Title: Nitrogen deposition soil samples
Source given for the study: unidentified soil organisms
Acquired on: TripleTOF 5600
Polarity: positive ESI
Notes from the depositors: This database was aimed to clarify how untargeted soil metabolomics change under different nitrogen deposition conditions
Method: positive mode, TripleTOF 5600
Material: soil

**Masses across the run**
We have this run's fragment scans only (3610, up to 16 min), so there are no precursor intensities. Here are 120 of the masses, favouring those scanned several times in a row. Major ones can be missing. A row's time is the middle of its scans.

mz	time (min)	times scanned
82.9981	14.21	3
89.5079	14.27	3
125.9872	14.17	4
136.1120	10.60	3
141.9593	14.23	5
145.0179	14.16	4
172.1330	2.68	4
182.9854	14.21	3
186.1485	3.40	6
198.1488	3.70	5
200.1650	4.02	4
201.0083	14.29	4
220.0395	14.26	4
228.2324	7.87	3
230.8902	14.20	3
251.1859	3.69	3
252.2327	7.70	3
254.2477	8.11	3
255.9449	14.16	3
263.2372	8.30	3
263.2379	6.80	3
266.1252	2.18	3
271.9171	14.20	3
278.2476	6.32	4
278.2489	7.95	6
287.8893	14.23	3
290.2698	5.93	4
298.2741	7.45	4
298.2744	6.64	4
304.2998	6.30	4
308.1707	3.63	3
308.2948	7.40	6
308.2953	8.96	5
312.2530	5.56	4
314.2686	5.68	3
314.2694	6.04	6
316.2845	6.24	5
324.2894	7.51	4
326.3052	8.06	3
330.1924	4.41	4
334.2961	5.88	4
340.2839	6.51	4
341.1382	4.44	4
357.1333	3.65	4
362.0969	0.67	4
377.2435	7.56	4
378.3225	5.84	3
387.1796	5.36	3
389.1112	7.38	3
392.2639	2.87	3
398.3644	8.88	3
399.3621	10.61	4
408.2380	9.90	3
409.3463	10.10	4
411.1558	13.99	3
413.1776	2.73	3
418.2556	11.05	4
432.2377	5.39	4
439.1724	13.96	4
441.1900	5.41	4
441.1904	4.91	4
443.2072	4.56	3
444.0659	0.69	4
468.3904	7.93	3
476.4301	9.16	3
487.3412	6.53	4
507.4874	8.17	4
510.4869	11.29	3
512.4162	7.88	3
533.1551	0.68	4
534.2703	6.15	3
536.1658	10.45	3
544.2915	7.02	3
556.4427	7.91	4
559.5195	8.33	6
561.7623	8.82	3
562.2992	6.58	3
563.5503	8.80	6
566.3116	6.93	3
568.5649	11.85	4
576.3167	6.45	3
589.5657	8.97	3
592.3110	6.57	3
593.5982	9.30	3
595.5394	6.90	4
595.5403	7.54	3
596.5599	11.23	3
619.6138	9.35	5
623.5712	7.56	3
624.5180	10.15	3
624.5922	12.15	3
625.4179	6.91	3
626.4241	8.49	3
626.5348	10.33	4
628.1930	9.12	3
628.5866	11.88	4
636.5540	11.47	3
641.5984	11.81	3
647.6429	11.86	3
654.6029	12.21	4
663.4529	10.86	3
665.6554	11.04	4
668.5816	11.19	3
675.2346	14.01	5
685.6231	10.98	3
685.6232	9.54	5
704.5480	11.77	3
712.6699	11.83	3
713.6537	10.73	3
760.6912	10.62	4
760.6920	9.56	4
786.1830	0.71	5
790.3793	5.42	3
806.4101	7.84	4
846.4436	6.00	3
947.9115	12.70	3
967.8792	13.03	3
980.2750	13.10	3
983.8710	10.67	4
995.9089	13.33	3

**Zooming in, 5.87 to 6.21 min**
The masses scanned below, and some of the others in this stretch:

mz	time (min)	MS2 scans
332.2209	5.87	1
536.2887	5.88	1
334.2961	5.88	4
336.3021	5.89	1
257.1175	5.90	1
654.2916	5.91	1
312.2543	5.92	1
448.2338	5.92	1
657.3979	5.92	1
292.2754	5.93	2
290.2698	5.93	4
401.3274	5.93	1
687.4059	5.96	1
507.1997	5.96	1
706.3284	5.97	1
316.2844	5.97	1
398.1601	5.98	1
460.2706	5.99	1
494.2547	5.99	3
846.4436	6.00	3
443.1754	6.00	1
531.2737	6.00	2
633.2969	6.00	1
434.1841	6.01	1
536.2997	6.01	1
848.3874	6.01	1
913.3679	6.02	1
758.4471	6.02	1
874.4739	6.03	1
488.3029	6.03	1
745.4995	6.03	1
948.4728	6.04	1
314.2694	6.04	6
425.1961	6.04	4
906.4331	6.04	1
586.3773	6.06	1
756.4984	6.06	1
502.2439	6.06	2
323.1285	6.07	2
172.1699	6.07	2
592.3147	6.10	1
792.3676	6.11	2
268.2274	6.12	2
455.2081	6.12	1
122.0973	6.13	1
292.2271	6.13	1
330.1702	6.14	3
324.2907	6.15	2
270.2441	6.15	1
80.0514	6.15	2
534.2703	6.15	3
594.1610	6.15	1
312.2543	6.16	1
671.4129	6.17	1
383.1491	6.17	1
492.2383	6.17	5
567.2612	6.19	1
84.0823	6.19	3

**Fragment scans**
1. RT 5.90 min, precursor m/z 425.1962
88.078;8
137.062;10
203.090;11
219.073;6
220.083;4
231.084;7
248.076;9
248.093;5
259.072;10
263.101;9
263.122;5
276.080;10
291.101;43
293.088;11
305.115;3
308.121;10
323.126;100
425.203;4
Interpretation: Ion C25H29O6+, likely [M+H]+ of C25H28O6; structure open. A better scan would help confirm this. Estimated probability 0.70.
Possible structures for C25H30O7 [M+H-H2O]+ (probability): COc1cc(C2Oc3c(OC)cc(C=CCO)cc3C2COC(=O)CC(C)C)ccc1O (in silico) (0.10); not listed (0.90)
Peaks: 323.126 C20H19O4+ (C5H10O2 lost); 291.101 C19H15O3+ (C6H14O3 lost); 203.090 C9H15O5+

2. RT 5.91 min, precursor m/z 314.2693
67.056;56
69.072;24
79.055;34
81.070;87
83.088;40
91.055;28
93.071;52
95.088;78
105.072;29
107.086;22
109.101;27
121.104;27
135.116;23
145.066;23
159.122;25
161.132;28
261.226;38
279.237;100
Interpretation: The ion is C18H36NO3+. A better scan would help confirm this.

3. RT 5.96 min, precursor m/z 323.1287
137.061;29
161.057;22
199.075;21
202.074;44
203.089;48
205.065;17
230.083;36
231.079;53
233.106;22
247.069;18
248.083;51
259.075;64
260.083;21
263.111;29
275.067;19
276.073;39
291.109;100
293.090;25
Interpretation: Ion C20H19O4+, likely [M+H]+ of C20H18O4; structure open. Much of the strong signal is not assigned to this ion.

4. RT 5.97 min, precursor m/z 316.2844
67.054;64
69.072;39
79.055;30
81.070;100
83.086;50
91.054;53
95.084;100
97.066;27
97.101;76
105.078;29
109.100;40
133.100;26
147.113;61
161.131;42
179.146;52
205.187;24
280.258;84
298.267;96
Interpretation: The ion is C18H38NO3+. A better scan would help confirm this. Much of the strong signal is not assigned to this ion.

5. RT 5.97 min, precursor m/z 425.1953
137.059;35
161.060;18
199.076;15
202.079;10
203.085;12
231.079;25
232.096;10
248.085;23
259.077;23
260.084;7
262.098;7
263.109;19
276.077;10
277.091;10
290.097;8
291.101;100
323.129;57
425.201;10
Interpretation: Ion C25H29O6+, likely [M+H]+ of C25H28O6; structure open. Estimated probability 0.74. Likely class: 2-arylbenzofuran flavonoids.
Possible structures for C25H30O7 [M+H-H2O]+ (probability): COc1cc(C2Oc3c(OC)cc(C=CCO)cc3C2COC(=O)CC(C)C)ccc1O (in silico) (0.11); not listed (0.89)
Peaks: 425.201 precursor; 323.129 C20H19O4+ (C5H10O2 lost); 291.101 C19H15O3+ (C6H14O3 lost); 263.109 C18H15O2+ (C7H14O4 lost); 231.079 C17H11O+ (C8H18O5 lost); 203.085 C16H11+; 199.076 C13H11O2+; 161.060 C10H9O2+; 137.059 C8H9O2+

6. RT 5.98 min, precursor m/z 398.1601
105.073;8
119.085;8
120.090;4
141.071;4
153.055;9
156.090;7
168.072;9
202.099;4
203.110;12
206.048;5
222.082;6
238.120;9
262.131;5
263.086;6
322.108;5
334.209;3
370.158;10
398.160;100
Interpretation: Small ions: 141.071 C11H9+.

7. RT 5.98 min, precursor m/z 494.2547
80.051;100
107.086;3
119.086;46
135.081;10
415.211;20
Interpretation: Small ions: 119.086 C9H11+, 80.051 C5H6N+. Formula candidates: C29H36NO6+ 0.43; C26H40NO6S+ 0.09.

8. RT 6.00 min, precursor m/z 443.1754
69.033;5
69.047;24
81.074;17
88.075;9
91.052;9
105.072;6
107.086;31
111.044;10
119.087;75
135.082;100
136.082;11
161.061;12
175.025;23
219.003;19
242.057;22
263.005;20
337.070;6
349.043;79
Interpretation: Small ions: 107.086 C8H11+, 88.075 C4H10NO+.

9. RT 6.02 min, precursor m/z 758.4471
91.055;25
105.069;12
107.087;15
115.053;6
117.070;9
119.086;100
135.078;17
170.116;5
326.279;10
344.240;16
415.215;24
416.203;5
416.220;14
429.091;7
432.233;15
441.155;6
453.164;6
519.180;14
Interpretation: Small ions: 119.086 C9H11+, 117.070 C9H9+, 107.087 C8H11+, 91.055 C7H7+. Often a marker: 91.055 (benzyl or tropylium); isomers are possible.

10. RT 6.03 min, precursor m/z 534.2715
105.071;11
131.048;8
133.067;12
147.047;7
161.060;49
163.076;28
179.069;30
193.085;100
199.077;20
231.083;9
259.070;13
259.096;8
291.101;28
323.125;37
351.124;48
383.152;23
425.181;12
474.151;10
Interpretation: Ion C28H40NO9+, likely [M+NH4]+ of C28H36O9; structure open. Estimated probability 0.84.
Peaks: 425.181 C21H29O9+ (C7H11N lost); 291.101 C19H15O3+; 259.096 C15H15O4+; 199.077 C13H11O2+; 193.085 C11H13O3+; 179.069 C10H11O3+; 163.076 C10H11O2+; 161.060 C10H9O2+; 131.048 C9H7O+; 105.071 C8H9+

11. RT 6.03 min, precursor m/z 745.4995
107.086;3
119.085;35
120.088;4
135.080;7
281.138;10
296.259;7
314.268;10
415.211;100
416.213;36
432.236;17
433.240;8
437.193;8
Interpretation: Small ions: 119.085 C9H11+. Formula candidates: C42H69N2O9+ 0.08.

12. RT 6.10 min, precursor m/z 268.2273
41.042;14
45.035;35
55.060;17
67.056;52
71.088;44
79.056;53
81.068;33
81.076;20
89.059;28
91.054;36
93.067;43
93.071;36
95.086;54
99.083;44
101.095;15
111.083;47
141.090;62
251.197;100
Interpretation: The ion is C16H30NO2+.

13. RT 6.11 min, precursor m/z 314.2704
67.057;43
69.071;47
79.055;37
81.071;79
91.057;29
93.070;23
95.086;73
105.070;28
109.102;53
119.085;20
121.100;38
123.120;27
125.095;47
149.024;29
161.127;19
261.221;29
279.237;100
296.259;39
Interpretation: The ion is C18H36NO3+.

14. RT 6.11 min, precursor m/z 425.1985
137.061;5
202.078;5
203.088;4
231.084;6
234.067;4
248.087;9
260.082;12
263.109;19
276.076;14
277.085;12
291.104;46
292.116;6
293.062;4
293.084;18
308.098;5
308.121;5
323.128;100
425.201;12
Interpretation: Ion C25H29O6+, likely [M+H]+ of C25H28O6; structure open. Estimated probability 0.70.
Peaks: 323.128 C20H19O4+ (C5H10O2 lost); 291.104 C19H15O3+ (C6H14O3 lost); 277.085 C18H13O3+ (C7H16O3 lost); 263.109 C18H15O2+ (C7H14O4 lost); 231.084 C10H15O6+ (C15H14 lost)

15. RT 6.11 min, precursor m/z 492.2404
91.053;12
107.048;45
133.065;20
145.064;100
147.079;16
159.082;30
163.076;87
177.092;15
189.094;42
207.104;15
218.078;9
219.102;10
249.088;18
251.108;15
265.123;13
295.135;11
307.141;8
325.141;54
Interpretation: No annotation.

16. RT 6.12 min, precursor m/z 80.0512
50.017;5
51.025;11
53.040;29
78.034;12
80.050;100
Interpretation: The ion is C5H6N+.

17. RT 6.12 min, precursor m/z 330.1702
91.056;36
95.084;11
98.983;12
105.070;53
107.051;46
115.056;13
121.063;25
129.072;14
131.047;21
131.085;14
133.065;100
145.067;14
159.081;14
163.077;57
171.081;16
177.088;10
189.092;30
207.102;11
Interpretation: Tentatively c1cc(OCC2CO2)ccc1Cc1ccc(OCC2CO2)cc1 or a related isomer (C19H20O4, [M+NH4]+). Estimated probability 0.57. Likely class: Benzene and substituted derivatives.
Possible structures for C19H20O4 [M+NH4]+ (probability): c1cc(OCC2CO2)ccc1Cc1ccc(OCC2CO2)cc1 (0.30); c1ccc(OCC2CO2)c(Cc2ccccc2OCC2CO2)c1 (0.12); c1ccc(OCC2CO2)c(Cc2ccc(OCC3CO3)cc2)c1 (0.07); not listed (0.51)
Peaks: 207.102 C12H15O3+ (C7H9NO lost); 189.092 C12H13O2+ (C7H11NO2 lost); 171.081 C12H11O+ (C7H13NO3 lost); 159.081 C11H11O+ (C8H13NO3 lost); 133.065 C9H9O+ (C10H15NO3 lost); 131.085 C10H11+ (C9H13NO4 lost); 115.056 C9H7+; 105.070 C8H9+; 91.056 C7H7+

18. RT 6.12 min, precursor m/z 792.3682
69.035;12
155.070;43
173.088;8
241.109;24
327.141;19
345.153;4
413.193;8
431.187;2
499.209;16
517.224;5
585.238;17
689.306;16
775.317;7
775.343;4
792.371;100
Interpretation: Tentative composition C36H58NO18+. Estimated probability 0.82.
Peaks: 792.371 precursor; 775.343 C36H55O18+ (NH3 lost); 689.306 C32H49O16+ (C4H9NO2 lost); 585.238 C24H41O16+; 517.224 C24H37O12+; 345.153 C16H25O8+; 327.141 C16H23O7+; 155.070 C8H11O3+

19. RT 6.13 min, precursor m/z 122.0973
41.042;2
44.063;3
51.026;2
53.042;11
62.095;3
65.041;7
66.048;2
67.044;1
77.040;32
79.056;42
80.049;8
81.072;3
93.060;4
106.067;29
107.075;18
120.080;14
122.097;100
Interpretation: The ion is C8H12N+. A better scan would help confirm this.

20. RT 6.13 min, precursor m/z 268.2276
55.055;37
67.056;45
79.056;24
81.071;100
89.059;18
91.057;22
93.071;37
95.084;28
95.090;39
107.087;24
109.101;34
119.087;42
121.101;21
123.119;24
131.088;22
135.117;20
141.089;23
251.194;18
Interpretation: The ion is C16H30NO2+. Estimated probability 0.98.
Peaks: 135.117 C10H15+ (C6H15NO2 lost); 121.101 C9H13+ (C7H17NO2 lost); 119.087 C9H11+; 109.101 C8H13+ (C8H17NO2 lost); 95.084 C7H11+ (C9H19NO2 lost); 93.071 C7H9+ (C9H21NO2 lost); 81.071 C6H9+ (C10H21NO2 lost); 67.056 C5H7+; 55.055 C4H7+

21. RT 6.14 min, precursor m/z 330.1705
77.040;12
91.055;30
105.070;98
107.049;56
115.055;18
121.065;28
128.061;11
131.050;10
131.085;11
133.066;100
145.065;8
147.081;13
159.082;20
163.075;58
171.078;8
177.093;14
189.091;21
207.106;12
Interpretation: Tentatively c1cc(OCC2CO2)ccc1Cc1ccc(OCC2CO2)cc1 or a related isomer (C19H20O4, [M+NH4]+). Estimated probability 0.56. Likely class: Benzene and substituted derivatives.
Possible structures for C19H20O4 [M+NH4]+ (probability): c1cc(OCC2CO2)ccc1Cc1ccc(OCC2CO2)cc1 (0.30); c1ccc(OCC2CO2)c(Cc2ccccc2OCC2CO2)c1 (0.12); c1ccc(OCC2CO2)c(Cc2ccc(OCC3CO3)cc2)c1 (0.07); not listed (0.51)
Peaks: 189.091 C12H13O2+ (C7H11NO2 lost); 163.075 C10H11O2+ (C9H13NO2 lost); 147.081 C10H11O+ (C9H13NO3 lost); 145.065 C10H9O+ (C9H15NO3 lost); 133.066 C9H9O+ (C10H15NO3 lost); 131.085 C10H11+ (C9H13NO4 lost); 131.050 C9H7O+ (C10H17NO3 lost); 121.065 C8H9O+; 115.055 C9H7+; 107.049 C7H7O+; 105.070 C8H9+; 91.055 C7H7+; 77.040 C6H5+

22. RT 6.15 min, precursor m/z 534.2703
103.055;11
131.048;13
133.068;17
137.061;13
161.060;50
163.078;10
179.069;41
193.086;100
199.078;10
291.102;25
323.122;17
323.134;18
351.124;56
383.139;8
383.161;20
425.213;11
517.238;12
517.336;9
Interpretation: Ion C28H40NO9+, likely [M+NH4]+ of C28H36O9; structure open. Estimated probability 0.85.
Peaks: 425.213 C22H33O8+ (C6H7NO lost); 323.134 C13H23O9+; 291.102 C19H15O3+; 193.086 C11H13O3+; 179.069 C10H11O3+; 161.060 C10H9O2+; 137.061 C8H9O2+; 131.048 C9H7O+; 103.055 C8H7+

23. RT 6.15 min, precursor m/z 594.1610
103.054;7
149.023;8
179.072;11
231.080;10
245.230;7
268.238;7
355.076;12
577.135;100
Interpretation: Precursor loses NH3 to 577.135. Small ions: 103.054 C8H7+. Formula candidates: C25H33NNaO12S+ 0.10.

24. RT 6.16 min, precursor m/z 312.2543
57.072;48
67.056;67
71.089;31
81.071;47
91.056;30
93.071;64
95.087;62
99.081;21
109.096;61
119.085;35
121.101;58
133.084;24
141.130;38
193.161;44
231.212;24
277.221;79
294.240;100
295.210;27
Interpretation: The ion is C18H34NO3+. A better scan would help confirm this.

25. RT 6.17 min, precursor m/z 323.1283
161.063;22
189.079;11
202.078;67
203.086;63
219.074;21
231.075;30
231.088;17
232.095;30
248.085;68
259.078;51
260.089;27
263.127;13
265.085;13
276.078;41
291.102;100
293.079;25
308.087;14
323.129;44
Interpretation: Ion C20H19O4+, likely [M+H]+ of C20H18O4; structure open. Estimated probability 0.98.
Possible structures for C20H18O4 [M+H]+ (probability): 4''-Deoxyterphenyllin, COc1cc(-c2ccccc2)c(OC)c(O)c1-c1ccc(O)cc1 (0.20); not listed (0.80)
Peaks: 323.129 precursor; 293.079 C18H13O4+ (C2H6 lost); 291.102 C19H15O3+ (CH4O lost); 265.085 C17H13O3+ (C3H6O lost); 259.078 C18H11O2+; 203.086 C16H11+ (C4H8O4 lost)

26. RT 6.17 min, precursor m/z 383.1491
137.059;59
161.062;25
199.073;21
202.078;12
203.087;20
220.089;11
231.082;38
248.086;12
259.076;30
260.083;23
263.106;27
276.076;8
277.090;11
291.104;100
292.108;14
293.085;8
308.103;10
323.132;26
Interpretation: The ion is C22H23O6+. Estimated probability 1.00.
Peaks: 291.104 C19H15O3+ (C3H8O3 lost); 263.106 C18H15O2+ (C4H8O4 lost); 231.082 C17H11O+ (C5H12O5 lost); 203.087 C16H11+ (C6H12O6 lost); 137.059 C8H9O2+

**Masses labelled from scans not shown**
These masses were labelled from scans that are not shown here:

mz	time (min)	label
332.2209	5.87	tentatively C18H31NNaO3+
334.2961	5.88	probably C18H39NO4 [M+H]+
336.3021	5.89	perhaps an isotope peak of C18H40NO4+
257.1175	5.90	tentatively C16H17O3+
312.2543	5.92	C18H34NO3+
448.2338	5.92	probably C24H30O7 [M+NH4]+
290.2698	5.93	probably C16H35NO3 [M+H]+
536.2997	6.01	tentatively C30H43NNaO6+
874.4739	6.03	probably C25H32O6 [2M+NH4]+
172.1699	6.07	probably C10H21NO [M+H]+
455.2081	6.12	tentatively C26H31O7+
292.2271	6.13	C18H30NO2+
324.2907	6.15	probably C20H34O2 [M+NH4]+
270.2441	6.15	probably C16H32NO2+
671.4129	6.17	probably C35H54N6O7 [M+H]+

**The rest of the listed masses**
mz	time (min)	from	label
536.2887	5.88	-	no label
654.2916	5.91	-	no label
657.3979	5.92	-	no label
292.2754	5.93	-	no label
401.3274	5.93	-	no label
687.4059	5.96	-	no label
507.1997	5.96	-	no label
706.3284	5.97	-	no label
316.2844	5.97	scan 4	probably C18H38NO3+ (the spectrum may be mixed)
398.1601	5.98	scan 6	no label
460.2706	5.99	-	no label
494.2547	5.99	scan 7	no label
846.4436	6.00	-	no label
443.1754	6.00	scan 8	no label
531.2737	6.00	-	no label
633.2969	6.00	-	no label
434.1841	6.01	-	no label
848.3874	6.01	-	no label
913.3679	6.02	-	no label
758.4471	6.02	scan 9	no label
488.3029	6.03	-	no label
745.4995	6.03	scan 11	no label
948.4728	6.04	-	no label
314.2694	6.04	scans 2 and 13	probably C18H36NO3+
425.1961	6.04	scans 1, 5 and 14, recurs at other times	probably C25H28O6 [M+H]+ (perhaps background, or a peak's tail)
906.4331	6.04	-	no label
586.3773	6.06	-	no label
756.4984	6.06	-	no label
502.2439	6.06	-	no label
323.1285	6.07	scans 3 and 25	probably C20H18O4 [M+H]+ (the spectrum may be mixed)
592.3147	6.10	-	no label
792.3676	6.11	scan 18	tentatively C36H58NO18+
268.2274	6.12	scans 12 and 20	probably C16H30NO2+
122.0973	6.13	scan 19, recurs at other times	probably C8H12N+ (perhaps background, or a peak's tail)
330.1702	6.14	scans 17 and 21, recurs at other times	tentatively c1cc(OCC2CO2)ccc1Cc1ccc(OCC2CO2)cc1 or an isomer, C19H20O4 [M+NH4]+, usually a lab contaminant (perhaps background, or a peak's tail)
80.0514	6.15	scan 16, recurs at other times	probably C5H6N+ (perhaps background, or a peak's tail)
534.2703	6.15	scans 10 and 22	probably C28H36O9 [M+NH4]+
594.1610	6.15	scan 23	no label
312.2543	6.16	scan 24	probably C18H34NO3+
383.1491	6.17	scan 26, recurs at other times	C22H23O6+ (perhaps background, or a peak's tail)
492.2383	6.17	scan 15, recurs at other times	no label (perhaps background, or a peak's tail)
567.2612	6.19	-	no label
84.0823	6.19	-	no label